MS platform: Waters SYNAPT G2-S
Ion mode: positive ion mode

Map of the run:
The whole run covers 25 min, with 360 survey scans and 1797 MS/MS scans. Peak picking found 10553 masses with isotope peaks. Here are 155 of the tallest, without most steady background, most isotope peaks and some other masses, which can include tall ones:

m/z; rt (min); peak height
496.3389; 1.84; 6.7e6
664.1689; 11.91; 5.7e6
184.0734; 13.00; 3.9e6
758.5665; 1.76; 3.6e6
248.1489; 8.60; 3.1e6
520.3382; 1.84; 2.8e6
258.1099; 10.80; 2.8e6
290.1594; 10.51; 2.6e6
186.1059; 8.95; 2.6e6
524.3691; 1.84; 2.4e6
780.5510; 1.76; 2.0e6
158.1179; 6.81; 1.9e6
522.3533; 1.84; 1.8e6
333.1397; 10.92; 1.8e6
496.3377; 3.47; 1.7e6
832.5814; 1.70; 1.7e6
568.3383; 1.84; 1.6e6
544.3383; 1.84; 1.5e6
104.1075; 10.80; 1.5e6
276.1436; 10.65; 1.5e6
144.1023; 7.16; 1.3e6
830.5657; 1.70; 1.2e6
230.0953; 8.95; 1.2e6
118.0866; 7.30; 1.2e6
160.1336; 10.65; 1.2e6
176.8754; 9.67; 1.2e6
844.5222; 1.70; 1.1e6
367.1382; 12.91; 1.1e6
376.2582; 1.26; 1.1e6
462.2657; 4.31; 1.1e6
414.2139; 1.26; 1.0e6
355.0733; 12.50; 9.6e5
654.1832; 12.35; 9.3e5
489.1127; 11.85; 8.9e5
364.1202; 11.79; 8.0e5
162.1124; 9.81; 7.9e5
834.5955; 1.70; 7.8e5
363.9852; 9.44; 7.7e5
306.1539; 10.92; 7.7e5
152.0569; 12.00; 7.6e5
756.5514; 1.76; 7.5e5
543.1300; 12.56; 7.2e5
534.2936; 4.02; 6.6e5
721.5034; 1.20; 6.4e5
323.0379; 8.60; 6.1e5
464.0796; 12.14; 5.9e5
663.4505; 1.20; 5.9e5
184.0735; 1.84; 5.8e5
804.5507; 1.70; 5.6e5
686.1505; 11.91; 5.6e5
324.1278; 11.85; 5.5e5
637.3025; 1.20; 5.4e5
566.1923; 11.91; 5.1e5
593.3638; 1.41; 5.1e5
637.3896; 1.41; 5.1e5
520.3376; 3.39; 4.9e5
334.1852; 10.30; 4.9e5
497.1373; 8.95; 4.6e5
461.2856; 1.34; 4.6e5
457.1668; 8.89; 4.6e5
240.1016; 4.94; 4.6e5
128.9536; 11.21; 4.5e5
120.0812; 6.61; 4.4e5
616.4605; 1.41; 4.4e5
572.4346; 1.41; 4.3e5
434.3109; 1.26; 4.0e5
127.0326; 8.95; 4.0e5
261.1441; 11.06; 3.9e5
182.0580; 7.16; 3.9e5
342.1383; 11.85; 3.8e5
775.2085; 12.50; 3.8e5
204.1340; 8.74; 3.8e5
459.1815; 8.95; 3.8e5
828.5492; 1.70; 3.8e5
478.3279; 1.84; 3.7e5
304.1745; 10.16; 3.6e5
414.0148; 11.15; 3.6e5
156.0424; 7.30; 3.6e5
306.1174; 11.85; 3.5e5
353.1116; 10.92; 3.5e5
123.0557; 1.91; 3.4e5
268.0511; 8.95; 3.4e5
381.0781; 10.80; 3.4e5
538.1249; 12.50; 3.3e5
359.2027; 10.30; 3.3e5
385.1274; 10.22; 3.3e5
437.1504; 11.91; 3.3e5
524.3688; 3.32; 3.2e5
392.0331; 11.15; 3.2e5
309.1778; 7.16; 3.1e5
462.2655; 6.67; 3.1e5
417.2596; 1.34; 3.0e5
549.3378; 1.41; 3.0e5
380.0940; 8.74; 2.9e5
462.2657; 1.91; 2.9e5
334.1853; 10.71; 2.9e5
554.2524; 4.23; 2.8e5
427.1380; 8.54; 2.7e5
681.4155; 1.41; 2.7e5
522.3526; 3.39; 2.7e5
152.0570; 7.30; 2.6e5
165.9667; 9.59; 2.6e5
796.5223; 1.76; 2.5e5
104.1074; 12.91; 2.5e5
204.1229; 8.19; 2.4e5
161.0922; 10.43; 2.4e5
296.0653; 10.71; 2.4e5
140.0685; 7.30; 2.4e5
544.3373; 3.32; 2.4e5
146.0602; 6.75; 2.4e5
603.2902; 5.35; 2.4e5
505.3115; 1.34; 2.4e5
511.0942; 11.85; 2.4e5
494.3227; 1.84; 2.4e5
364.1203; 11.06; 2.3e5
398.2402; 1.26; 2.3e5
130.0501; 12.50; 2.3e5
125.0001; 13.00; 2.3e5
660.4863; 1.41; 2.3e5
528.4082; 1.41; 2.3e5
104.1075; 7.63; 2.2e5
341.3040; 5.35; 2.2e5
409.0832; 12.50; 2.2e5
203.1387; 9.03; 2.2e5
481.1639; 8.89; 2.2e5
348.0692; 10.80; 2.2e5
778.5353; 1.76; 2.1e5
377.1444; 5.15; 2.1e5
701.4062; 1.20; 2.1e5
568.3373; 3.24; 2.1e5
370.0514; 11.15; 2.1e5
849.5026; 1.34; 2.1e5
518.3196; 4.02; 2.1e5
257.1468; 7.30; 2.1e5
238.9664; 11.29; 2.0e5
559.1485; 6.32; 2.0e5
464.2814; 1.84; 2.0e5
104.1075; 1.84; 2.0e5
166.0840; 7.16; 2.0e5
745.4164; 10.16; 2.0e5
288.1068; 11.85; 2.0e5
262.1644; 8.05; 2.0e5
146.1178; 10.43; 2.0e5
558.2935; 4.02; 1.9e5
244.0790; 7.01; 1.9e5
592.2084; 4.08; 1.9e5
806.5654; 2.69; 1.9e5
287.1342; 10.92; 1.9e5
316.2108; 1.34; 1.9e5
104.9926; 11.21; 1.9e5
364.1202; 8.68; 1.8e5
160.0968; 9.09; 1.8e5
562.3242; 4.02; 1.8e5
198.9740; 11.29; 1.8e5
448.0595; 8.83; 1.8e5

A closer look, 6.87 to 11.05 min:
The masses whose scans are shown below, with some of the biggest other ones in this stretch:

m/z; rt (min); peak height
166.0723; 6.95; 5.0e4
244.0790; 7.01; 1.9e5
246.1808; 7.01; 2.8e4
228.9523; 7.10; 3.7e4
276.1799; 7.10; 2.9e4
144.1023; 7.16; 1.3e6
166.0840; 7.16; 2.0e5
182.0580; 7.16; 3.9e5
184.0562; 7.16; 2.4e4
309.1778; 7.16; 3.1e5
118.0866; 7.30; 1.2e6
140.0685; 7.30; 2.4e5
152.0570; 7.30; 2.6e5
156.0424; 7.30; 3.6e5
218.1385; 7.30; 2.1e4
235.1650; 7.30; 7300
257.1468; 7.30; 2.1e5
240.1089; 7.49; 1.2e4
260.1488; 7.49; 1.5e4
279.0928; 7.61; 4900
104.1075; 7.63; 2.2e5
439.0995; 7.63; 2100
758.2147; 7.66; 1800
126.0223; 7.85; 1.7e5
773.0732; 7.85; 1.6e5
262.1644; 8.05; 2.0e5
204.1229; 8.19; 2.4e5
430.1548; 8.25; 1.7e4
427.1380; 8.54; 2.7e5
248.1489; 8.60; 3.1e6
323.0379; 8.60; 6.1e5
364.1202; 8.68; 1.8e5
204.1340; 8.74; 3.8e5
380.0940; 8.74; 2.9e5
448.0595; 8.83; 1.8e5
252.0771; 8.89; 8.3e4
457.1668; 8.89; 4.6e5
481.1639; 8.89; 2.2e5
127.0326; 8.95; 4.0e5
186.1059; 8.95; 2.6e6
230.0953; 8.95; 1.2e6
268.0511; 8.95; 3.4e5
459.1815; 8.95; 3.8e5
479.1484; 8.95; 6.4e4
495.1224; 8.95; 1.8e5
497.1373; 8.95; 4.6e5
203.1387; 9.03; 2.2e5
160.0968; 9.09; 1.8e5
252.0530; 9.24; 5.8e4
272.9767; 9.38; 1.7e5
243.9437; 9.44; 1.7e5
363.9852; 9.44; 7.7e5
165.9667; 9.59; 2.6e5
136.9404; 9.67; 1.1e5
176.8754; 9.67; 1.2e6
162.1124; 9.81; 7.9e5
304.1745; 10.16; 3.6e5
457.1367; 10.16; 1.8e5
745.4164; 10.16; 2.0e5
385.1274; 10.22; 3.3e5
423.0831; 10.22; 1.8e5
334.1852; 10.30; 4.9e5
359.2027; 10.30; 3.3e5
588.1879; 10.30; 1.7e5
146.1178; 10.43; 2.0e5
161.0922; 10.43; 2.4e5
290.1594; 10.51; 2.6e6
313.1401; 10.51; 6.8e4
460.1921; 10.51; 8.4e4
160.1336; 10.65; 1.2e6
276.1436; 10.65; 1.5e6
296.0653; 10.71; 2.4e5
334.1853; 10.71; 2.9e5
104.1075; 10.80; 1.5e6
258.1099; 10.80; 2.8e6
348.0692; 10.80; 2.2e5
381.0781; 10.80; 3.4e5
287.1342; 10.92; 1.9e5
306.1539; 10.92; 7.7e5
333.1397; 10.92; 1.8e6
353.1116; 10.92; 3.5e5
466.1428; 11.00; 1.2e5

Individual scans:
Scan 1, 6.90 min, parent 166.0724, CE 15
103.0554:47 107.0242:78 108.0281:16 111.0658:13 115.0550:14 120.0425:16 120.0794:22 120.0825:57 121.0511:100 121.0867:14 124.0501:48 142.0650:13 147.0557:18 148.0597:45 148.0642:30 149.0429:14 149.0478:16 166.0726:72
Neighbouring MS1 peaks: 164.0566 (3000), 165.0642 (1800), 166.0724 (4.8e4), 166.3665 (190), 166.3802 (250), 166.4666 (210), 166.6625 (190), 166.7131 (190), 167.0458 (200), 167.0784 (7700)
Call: Best ion formula, uncertain: C6H8N5O+.

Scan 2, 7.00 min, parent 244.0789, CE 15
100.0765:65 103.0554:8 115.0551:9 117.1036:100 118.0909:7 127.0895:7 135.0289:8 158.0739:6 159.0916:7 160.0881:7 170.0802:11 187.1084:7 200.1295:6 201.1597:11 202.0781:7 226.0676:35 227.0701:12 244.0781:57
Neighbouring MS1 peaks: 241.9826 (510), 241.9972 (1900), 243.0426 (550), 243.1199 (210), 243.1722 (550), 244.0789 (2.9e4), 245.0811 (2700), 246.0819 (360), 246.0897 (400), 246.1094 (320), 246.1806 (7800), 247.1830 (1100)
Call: Mass differences fit C2H2O3 to 170.0802. Fragments with one fitting formula: 115.0551 C9H7+, 100.0765 C5H10NO+.

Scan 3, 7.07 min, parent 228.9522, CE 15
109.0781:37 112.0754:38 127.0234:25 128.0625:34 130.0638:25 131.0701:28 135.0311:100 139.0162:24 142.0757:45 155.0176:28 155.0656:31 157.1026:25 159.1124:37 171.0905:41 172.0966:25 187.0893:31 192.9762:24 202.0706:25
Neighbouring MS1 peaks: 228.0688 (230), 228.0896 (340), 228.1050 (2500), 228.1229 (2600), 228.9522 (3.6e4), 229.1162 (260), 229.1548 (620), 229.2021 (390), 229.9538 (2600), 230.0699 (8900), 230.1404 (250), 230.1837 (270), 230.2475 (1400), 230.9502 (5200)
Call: Mass differences fit HCl to 192.9762.

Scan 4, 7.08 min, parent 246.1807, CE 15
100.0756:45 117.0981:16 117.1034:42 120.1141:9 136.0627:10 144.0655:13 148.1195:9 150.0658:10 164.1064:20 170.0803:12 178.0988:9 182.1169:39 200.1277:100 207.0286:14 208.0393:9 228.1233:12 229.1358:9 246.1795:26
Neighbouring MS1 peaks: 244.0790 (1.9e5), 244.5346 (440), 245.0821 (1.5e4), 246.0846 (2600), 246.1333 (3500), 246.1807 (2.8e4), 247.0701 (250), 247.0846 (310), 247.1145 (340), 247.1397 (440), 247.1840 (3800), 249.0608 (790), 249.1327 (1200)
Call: Fragments with one fitting formula: 144.0655 C6H10NO3+, 120.1141 C4H14N3O+.

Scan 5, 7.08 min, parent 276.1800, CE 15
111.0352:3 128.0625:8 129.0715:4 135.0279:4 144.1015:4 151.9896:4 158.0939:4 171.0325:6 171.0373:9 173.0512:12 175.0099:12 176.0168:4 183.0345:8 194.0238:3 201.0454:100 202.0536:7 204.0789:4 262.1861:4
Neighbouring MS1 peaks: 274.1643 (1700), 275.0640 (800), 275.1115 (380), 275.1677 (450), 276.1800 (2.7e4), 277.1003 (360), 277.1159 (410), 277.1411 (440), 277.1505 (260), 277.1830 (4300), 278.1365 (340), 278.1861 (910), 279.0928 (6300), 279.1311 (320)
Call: Best ion formula, uncertain: C13H26NO5+. The call may need more than this one scan. Much of the strong signal is not assigned to this ion.

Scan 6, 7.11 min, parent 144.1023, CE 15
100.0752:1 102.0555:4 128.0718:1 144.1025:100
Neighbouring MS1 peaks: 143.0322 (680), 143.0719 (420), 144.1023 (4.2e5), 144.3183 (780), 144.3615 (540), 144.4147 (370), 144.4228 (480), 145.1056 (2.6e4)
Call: Best ion formula, uncertain: C7H14NO2+.
Peak assignments:
144.1025: C7H14NO2+ precursor
128.0718: C6H10NO2+
102.0555: C4H8NO2+
100.0752: C5H10NO+

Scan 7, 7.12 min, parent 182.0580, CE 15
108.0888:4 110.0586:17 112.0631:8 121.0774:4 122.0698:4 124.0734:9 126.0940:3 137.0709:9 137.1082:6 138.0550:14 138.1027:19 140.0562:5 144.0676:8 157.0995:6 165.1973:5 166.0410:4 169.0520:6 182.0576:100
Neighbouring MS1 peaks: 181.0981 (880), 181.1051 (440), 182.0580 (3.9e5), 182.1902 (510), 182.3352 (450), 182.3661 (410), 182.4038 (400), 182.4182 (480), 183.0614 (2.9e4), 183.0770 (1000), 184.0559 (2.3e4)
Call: Comes out with scan 6, and the two masses fit one molecule, C7H13NO2, as [M+H]+ there and [M+K]+ here. The ion is then C7H13KNO2+.

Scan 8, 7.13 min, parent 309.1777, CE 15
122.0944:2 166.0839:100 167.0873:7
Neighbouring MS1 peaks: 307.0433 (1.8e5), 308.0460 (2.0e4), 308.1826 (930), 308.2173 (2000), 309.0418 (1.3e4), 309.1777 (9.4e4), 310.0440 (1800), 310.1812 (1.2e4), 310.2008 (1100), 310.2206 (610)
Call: Best ion formula, uncertain: C14H26N2NaO4+. Another ion of the same compound would help confirm this.
Peak assignments:
166.0839: C7H13NNaO2+

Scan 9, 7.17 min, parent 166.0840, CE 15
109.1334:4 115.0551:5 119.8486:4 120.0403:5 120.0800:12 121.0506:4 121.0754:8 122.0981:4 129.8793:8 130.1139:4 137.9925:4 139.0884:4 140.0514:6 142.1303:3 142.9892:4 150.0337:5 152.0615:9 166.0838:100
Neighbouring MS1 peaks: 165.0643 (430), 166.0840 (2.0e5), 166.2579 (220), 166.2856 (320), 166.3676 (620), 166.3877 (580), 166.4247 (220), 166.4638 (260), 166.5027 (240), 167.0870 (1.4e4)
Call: Appears at about the same time as scan 6, and the two masses fit one molecule, C7H13NO2, as [M+H]+ there and [M+Na]+ here. That would make the ion C7H13NNaO2+.

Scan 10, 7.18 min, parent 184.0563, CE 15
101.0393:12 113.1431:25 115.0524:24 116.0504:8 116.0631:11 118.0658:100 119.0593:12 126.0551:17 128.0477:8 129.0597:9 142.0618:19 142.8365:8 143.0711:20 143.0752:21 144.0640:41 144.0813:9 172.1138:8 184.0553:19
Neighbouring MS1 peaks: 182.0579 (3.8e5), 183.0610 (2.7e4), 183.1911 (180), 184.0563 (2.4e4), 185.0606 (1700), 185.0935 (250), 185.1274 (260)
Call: Not annotated.

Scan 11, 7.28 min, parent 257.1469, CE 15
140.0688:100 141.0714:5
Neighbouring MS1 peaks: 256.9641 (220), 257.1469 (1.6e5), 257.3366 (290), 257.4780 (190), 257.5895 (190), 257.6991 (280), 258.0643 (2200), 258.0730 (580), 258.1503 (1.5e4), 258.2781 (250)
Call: Composition C10H22N2NaO4+; not identified further. Another ion of the same compound would help confirm this.
Peak assignments:
140.0688: C5H11NNaO2+

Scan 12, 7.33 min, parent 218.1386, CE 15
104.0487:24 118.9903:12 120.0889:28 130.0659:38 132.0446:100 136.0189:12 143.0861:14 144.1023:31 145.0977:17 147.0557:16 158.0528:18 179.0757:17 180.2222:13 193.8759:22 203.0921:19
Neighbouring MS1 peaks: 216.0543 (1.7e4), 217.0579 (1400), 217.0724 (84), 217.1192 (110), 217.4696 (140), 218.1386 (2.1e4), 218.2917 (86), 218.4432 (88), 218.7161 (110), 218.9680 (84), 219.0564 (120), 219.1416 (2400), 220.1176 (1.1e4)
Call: Best ion formula, uncertain: C10H20NO4+. This scan alone may not settle the call. Much of the strong signal is not assigned to this ion.

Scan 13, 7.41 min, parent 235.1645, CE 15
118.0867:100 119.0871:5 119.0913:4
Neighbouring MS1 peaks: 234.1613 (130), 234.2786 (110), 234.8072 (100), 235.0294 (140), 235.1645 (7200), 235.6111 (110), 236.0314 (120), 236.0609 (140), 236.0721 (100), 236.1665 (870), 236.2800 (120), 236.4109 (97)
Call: Composition C10H23N2O4+; not identified further. Class: Carboxylic acids and derivatives.
Peak assignments:
118.0867: C5H12NO2+

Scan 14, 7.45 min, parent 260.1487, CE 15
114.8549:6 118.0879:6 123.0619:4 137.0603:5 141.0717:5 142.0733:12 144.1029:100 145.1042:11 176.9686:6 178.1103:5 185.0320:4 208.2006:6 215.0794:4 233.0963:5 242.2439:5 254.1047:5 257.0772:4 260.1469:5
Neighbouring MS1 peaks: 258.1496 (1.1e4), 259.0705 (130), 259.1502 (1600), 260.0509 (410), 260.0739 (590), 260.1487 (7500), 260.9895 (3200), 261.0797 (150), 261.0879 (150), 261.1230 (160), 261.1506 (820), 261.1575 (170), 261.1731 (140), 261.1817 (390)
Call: Best ion formula, uncertain: C12H22NO5+.
Peak assignments:
260.1469: C12H22NO5+ precursor
144.1029: C7H14NO2+
137.0603: C8H9O2+

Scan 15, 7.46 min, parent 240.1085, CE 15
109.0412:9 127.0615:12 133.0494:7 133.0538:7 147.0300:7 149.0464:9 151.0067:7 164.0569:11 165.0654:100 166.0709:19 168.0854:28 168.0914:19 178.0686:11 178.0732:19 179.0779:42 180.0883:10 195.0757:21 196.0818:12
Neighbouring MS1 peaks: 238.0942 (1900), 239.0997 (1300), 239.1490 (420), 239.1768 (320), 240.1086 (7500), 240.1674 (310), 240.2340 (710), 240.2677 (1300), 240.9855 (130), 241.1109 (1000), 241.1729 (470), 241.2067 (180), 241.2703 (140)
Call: [M+H]+ of C9H13N5O3; best candidate, uncertain: Dihydrobiopterin, CC(O)C(O)C1=Nc2c([nH]c(N)nc2=O)NC1. This scan alone may not settle the call.
Possible structures for C9H13N5O3 [M+H]+ (probability):
54% Dihydrobiopterin, CC(O)C(O)C1=Nc2c([nH]c(N)nc2=O)NC1
7% 6-Lactoyltetrahydropterin, CC(O)C(=O)C1CNc2[nH]c(N)nc(=O)c2N1
39% not listed
Peak assignments:
195.0757: C7H9N5O2+•
180.0883: C7H10N5O+
178.0732: C7H8N5O+
165.0654: C8H9N2O2+
164.0569: C6H6N5O+
149.0464: C6H5N4O+
127.0615: C4H7N4O+

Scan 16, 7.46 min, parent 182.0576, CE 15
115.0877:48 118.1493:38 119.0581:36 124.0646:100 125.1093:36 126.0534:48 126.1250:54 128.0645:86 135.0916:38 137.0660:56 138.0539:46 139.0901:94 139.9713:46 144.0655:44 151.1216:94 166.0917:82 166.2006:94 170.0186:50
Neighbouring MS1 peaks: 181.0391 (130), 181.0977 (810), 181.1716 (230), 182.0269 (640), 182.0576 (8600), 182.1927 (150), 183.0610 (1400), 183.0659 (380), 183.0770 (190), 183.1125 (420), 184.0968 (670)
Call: This mass peaks at the same time as that of scan 6, and together they fit one molecule, C7H13NO2, as [M+H]+ there and [M+K]+ here. That would make the ion C7H13KNO2+.

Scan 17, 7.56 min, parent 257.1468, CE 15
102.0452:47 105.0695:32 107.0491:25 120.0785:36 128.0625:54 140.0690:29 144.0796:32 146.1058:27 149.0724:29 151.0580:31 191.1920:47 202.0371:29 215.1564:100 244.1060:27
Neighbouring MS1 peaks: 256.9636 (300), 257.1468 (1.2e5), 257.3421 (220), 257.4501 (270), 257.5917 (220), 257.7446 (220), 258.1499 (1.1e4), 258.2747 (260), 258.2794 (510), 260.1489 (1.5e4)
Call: Composition C10H22N2NaO4+; not identified further. This scan alone may not settle the call.

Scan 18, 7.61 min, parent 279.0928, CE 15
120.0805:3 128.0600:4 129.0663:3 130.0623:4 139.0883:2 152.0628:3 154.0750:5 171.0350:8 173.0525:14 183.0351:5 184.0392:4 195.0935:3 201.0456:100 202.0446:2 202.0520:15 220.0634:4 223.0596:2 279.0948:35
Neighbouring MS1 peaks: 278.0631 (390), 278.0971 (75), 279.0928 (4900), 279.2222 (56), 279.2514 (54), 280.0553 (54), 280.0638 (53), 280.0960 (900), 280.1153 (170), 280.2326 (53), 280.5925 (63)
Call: Best ion formula, uncertain: C18H16OP+. This scan alone may not settle the call.

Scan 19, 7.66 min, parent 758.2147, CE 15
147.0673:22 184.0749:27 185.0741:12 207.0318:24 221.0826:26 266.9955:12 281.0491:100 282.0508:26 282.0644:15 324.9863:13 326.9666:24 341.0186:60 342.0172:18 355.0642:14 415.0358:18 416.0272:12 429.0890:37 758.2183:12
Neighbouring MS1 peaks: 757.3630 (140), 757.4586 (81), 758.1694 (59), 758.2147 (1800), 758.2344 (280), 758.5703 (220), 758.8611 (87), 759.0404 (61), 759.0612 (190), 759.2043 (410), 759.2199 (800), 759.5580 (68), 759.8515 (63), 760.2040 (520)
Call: Likely siloxane background ion. This scan alone may not settle the call.

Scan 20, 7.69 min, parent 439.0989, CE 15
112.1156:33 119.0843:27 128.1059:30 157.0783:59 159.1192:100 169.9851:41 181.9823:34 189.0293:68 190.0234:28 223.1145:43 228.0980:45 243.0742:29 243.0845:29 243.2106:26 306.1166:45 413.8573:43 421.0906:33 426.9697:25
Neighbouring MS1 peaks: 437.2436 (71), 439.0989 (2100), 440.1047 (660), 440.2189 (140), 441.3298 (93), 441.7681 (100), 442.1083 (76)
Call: Best ion formula, uncertain: C17H20N4O8P+.

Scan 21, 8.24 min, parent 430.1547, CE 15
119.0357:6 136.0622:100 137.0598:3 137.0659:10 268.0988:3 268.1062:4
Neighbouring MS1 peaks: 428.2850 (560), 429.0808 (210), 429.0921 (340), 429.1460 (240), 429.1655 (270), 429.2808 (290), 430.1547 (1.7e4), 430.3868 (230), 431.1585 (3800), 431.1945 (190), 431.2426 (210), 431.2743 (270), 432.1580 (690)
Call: [M+H]+ of C16H23N5O9; a weak lead is Nc1ncnc2c1ncn2C1OC(CO)C(OC2OC(CO)C(O)C(O)C2O)C1O or something close to it. Class: Purine nucleosides.
Possible structures for C16H23N5O9 [M+H]+ (probability):
24% Nc1ncnc2c1ncn2C1OC(CO)C(OC2OC(CO)C(O)C(O)C2O)C1O
7% Nc1ncnc2c1ncn2C1OC(COC2OC(CO)C(O)C(O)C2O)C(O)C1O (in silico)
69% not listed
Peak assignments:
136.0622: C5H6N5+
119.0357: C5H3N4+

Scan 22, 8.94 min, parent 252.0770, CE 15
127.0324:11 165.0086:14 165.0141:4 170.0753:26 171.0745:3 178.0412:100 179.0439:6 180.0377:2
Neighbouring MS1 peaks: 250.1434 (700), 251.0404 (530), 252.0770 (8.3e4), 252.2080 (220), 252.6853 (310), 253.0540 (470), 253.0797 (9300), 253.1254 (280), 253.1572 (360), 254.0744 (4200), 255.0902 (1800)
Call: [M+Na]+ of C9H15N3O2S; best candidate, uncertain: Ergothioneine, C[N+](C)(C)C(Cc1cnc([S-])[nH]1)C(=O)O. Class: Carboxylic acids and derivatives. Another ion of the same compound would help confirm this.
Peak assignments:
178.0412: C6H9N3NaS+
170.0753: C7H12N3S+
127.0324: C5H7N2S+

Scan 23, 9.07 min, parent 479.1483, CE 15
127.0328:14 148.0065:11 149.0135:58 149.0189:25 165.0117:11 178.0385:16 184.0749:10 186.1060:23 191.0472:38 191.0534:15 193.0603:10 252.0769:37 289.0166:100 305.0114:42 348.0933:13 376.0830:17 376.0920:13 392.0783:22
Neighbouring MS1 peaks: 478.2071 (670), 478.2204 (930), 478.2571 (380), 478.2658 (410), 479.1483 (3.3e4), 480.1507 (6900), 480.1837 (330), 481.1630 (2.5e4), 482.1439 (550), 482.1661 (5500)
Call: No confident match or formula.

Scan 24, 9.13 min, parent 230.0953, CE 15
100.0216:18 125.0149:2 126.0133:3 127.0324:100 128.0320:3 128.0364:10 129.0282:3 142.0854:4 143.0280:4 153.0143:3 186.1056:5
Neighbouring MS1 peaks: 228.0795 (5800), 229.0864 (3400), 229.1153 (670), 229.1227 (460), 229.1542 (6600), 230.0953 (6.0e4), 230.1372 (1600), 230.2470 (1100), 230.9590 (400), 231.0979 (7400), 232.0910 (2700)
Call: Comes out with scan 22, and together they fit one molecule, C9H15N3O2S, as [M+Na]+ there and [M+H]+ here. The ion is then C9H16N3O2S+.
Peak assignments:
186.1056: C8H16N3S+
143.0280: C5H7N2OS+
127.0324: C5H7N2S+
100.0216: C4H6NS+

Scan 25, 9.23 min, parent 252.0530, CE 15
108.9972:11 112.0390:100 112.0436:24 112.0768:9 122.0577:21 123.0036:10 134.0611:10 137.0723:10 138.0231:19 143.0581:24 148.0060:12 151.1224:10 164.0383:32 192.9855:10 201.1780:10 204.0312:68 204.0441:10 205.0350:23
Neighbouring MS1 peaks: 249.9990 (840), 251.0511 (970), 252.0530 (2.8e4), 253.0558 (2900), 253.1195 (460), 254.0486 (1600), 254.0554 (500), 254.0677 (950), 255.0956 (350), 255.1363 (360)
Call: Composition C8H14NO6S+; not identified further. Another ion of the same compound would help confirm this.
Peak assignments:
164.0383: C5H10NO3S+
148.0060: C4H6NO3S+
138.0231: C3H8NO3S+
134.0611: C8H8NO+
112.0768: C6H10NO+
112.0390: C5H6NO2+

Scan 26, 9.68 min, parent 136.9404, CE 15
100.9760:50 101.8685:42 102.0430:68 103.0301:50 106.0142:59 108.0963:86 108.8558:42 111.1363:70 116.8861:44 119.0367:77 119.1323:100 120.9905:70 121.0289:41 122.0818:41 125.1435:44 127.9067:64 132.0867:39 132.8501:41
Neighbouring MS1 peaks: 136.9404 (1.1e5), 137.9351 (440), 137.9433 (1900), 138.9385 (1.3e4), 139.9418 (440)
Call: No annotation.

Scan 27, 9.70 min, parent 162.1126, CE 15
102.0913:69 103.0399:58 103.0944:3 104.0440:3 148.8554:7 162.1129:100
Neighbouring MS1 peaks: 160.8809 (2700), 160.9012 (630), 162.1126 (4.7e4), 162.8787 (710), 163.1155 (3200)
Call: Composition C7H16NO3+; not identified further.
Peak assignments:
162.1129: C7H16NO3+ precursor
103.0399: C4H7O3+
102.0913: C5H12NO+

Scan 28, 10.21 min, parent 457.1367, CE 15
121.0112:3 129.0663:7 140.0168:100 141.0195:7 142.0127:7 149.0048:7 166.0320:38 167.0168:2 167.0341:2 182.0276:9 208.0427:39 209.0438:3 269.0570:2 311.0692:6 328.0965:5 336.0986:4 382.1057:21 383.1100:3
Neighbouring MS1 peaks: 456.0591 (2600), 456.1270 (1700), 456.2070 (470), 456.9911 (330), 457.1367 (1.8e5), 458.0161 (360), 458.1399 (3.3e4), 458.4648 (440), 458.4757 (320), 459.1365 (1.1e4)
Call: C18H25N4O8S+; most likely C18H24N4O8S as [M+H]+. No structure assigned.
Possible structures for C18H24N4O8S [M+H]+ (probability):
52% acetaminophen glutathione conjugate, CC(=O)Nc1ccc(O)c(SCC(NC(=O)CCC(N)C(=O)O)C(=O)NCC(=O)O)c1
48% not listed
Peak assignments:
382.1057: C16H20N3O6S+
328.0965: C13H18N3O5S+
311.0692: C13H15N2O5S+
208.0427: C10H10NO2S+
182.0276: C8H8NO2S+
166.0320: C8H8NOS+
140.0168: C6H6NOS+
129.0663: C5H9N2O2+

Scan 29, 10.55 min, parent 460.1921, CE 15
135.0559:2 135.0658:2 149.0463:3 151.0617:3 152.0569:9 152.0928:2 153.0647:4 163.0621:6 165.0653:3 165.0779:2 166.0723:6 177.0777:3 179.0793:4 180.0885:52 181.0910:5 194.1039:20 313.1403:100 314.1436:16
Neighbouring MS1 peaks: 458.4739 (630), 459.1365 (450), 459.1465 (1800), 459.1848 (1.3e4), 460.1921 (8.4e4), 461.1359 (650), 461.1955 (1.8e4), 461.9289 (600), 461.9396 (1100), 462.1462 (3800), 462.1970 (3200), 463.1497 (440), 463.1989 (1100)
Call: [M+H]+ of C20H25N7O6: 5-methyltetrahydrofolic acid, CN1c2c(nc(N)[nH]c2=O)NCC1CNc1ccc(C(=O)NC(CCC(=O)O)C(=O)O)cc1. Class: Pteridines and derivatives.
Possible structures for C20H25N7O6 [M+H]+ (probability):
93% 5-methyltetrahydrofolic acid, CN1c2c(nc(N)[nH]c2=O)NCC1CNc1ccc(C(=O)NC(CCC(=O)O)C(=O)O)cc1
7% not listed
Peak assignments:
194.1039: C8H12N5O+ (*CC1CNc2nc(N)[nH]c(=O)c2N1C)
180.0885: C7H10N5O+ (*C1CNc2nc(N)[nH]c(=O)c2N1C)
166.0723: C6H8N5O+
163.0621: C7H7N4O+
152.0569: C5H6N5O+

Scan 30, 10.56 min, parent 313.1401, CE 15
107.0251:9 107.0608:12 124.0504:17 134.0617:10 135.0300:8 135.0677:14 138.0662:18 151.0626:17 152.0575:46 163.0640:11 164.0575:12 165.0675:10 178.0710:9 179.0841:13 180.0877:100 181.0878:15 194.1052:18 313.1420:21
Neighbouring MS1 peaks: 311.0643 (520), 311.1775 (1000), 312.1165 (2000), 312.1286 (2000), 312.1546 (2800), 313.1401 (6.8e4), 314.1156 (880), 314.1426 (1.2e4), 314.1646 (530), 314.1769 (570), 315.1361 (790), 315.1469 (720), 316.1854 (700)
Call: Comes out with scan 29, whose fragments include this mass, so it may be a piece broken off in the ion source. Going by this scan only: Fragments with one fitting formula: 138.0662 C6H8N3O+, 124.0504 C5H6N3O+, 107.0608 C6H7N2+.

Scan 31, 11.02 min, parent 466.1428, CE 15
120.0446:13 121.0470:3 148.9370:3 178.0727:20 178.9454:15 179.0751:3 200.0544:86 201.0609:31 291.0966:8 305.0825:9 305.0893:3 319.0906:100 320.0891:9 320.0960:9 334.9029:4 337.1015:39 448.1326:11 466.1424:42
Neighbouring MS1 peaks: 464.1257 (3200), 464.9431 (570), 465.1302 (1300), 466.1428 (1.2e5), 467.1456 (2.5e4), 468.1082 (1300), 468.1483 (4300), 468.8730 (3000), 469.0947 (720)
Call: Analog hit: folic acid | Nc1nc(=O)c2nc(CNc3ccc(C(=O)NC(CCC(=O)O)C(=O)O)cc3)cnc2[nH]1 | [M+Na]+ | delta +2.0157 | +H2. Ion C19H21N7NaO6+, neutral C19H21N7O6. The formula is firmer than the structure.
Peak assignments:
466.1424: C19H21N7NaO6+ precursor
337.1015: C14H14N6NaO3+
178.0727: C7H8N5O+
120.0446: C7H6NO+

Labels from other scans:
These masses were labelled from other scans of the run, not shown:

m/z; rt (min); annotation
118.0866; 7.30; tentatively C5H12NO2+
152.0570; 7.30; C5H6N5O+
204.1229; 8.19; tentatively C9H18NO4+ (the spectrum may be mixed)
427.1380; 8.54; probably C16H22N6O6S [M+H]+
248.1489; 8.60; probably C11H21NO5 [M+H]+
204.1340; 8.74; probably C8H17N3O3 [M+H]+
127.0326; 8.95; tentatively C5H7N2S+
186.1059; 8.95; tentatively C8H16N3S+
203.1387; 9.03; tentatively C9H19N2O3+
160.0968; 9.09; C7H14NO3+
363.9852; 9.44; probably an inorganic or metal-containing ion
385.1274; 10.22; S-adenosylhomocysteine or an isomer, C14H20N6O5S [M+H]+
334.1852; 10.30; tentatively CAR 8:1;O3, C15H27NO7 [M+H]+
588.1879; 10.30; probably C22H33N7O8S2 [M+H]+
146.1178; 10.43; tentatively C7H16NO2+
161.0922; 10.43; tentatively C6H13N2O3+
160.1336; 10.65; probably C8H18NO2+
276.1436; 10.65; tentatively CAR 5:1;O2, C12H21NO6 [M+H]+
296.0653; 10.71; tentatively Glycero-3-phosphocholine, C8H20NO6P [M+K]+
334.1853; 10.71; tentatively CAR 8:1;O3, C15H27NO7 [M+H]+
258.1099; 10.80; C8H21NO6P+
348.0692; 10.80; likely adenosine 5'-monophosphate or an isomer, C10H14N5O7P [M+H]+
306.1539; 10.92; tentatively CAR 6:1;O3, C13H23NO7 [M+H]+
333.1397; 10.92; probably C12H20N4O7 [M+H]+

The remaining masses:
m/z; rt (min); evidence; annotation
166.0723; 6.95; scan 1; tentatively C6H8N5O+
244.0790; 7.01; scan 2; not assigned
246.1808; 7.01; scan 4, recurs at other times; not assigned (perhaps background, or a peak's tail)
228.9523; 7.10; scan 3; not assigned
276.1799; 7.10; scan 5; tentatively C13H26NO5+ (the spectrum may be mixed)
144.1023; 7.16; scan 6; tentatively C7H14NO2+, which with 166.0840 and 182.0580 fits [M+H]+ of C7H13NO2
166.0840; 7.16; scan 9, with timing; probably [M+Na]+ of the molecule that gives 144.1023 (tentatively C7H13NO2)
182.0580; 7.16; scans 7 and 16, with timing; probably [M+K]+ of the molecule that gives 144.1023 (tentatively C7H13NO2)
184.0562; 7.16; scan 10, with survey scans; probably an isotope peak of 182.0580
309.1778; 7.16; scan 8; tentatively C14H26N2NaO4+
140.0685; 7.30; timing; probably an in-source fragment of the molecule that gives 257.1468 (C10H22N2NaO4+)
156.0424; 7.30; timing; probably [M+K]+ of the molecule that gives 118.0866 (tentatively C5H11NO2)
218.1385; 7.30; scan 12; tentatively C10H20NO4+ (the spectrum may be mixed)
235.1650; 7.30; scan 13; C10H23N2O4+
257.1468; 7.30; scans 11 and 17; probably C10H22N2NaO4+
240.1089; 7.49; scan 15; tentatively Dihydrobiopterin, C9H13N5O3 [M+H]+
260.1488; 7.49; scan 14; tentatively C12H22NO5+
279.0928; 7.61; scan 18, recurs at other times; tentatively C18H16OP+ (perhaps background, or a peak's tail)
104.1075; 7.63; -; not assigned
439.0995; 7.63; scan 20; tentatively C17H20N4O8P+
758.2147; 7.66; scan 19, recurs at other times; probably a siloxane background ion (perhaps background, or a peak's tail)
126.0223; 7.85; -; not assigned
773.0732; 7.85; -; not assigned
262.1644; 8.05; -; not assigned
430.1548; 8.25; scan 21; tentatively Nc1ncnc2c1ncn2C1OC(CO)C(OC2OC(CO)C(O)C(O)C2O)C1O or an isomer, C16H23N5O9 [M+H]+
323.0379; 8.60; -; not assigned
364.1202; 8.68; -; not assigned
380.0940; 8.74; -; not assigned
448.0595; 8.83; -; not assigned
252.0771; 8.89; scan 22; tentatively Ergothioneine, C9H15N3O2S [M+Na]+
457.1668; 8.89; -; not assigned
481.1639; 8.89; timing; probably [2M+Na]+ of the molecule that gives 252.0771 (tentatively Ergothioneine)
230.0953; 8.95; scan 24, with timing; probably [M+H]+ of the molecule that gives 252.0771 (tentatively Ergothioneine)
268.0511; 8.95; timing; probably [M+K]+ of the molecule that gives 252.0771 (tentatively Ergothioneine)
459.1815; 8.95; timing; probably [2M+H]+ of the molecule that gives 252.0771 (tentatively Ergothioneine)
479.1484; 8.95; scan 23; not assigned
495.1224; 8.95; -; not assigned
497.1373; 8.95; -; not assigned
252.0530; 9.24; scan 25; probably C8H14NO6S+
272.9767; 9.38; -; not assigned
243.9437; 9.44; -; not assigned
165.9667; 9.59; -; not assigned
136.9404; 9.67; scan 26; not assigned
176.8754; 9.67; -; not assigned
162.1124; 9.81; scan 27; C7H16NO3+
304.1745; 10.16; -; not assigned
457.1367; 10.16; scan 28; probably C18H24N4O8S [M+H]+
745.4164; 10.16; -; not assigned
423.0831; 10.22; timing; probably [M+K]+ of the molecule that gives 385.1274 (S-adenosylhomocysteine or an isomer)
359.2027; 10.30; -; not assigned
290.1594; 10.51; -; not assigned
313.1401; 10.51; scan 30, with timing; probably an in-source fragment of the molecule that gives 460.1921 (5-methyltetrahydrofolic acid)
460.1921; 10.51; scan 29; 5-methyltetrahydrofolic acid, C20H25N7O6 [M+H]+
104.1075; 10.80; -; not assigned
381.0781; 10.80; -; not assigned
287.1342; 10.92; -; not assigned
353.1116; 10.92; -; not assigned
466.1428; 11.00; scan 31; probably C19H21N7O6 [M+Na]+

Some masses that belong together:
- At 7.16 min, 3 masses probably come from one molecule, C7H13NO2: 144.1023 [M+H]+, 166.0840 [M+Na]+ and 182.0580 [M+K]+.
- At 7.30 min, 2 masses probably come from one molecule, C5H11NO2: 118.0866 [M+H]+ and 156.0424 [M+K]+.
- At 8.89 min, 5 masses probably come from one molecule, tentatively Ergothioneine (C9H15N3O2S): 252.0771 [M+Na]+, 230.0953 [M+H]+, 268.0511 [M+K]+, 459.1815 [2M+H]+ and 481.1639 [2M+Na]+.
- At 10.22 min, 2 masses probably come from one molecule, S-adenosylhomocysteine or an isomer (C14H20N6O5S): 385.1274 [M+H]+ and 423.0831 [M+K]+.
- At 10.51 min, 2 masses probably come from one molecule, 5-methyltetrahydrofolic acid (C20H25N7O6): 460.1921 [M+H]+ and 313.1401 fragment.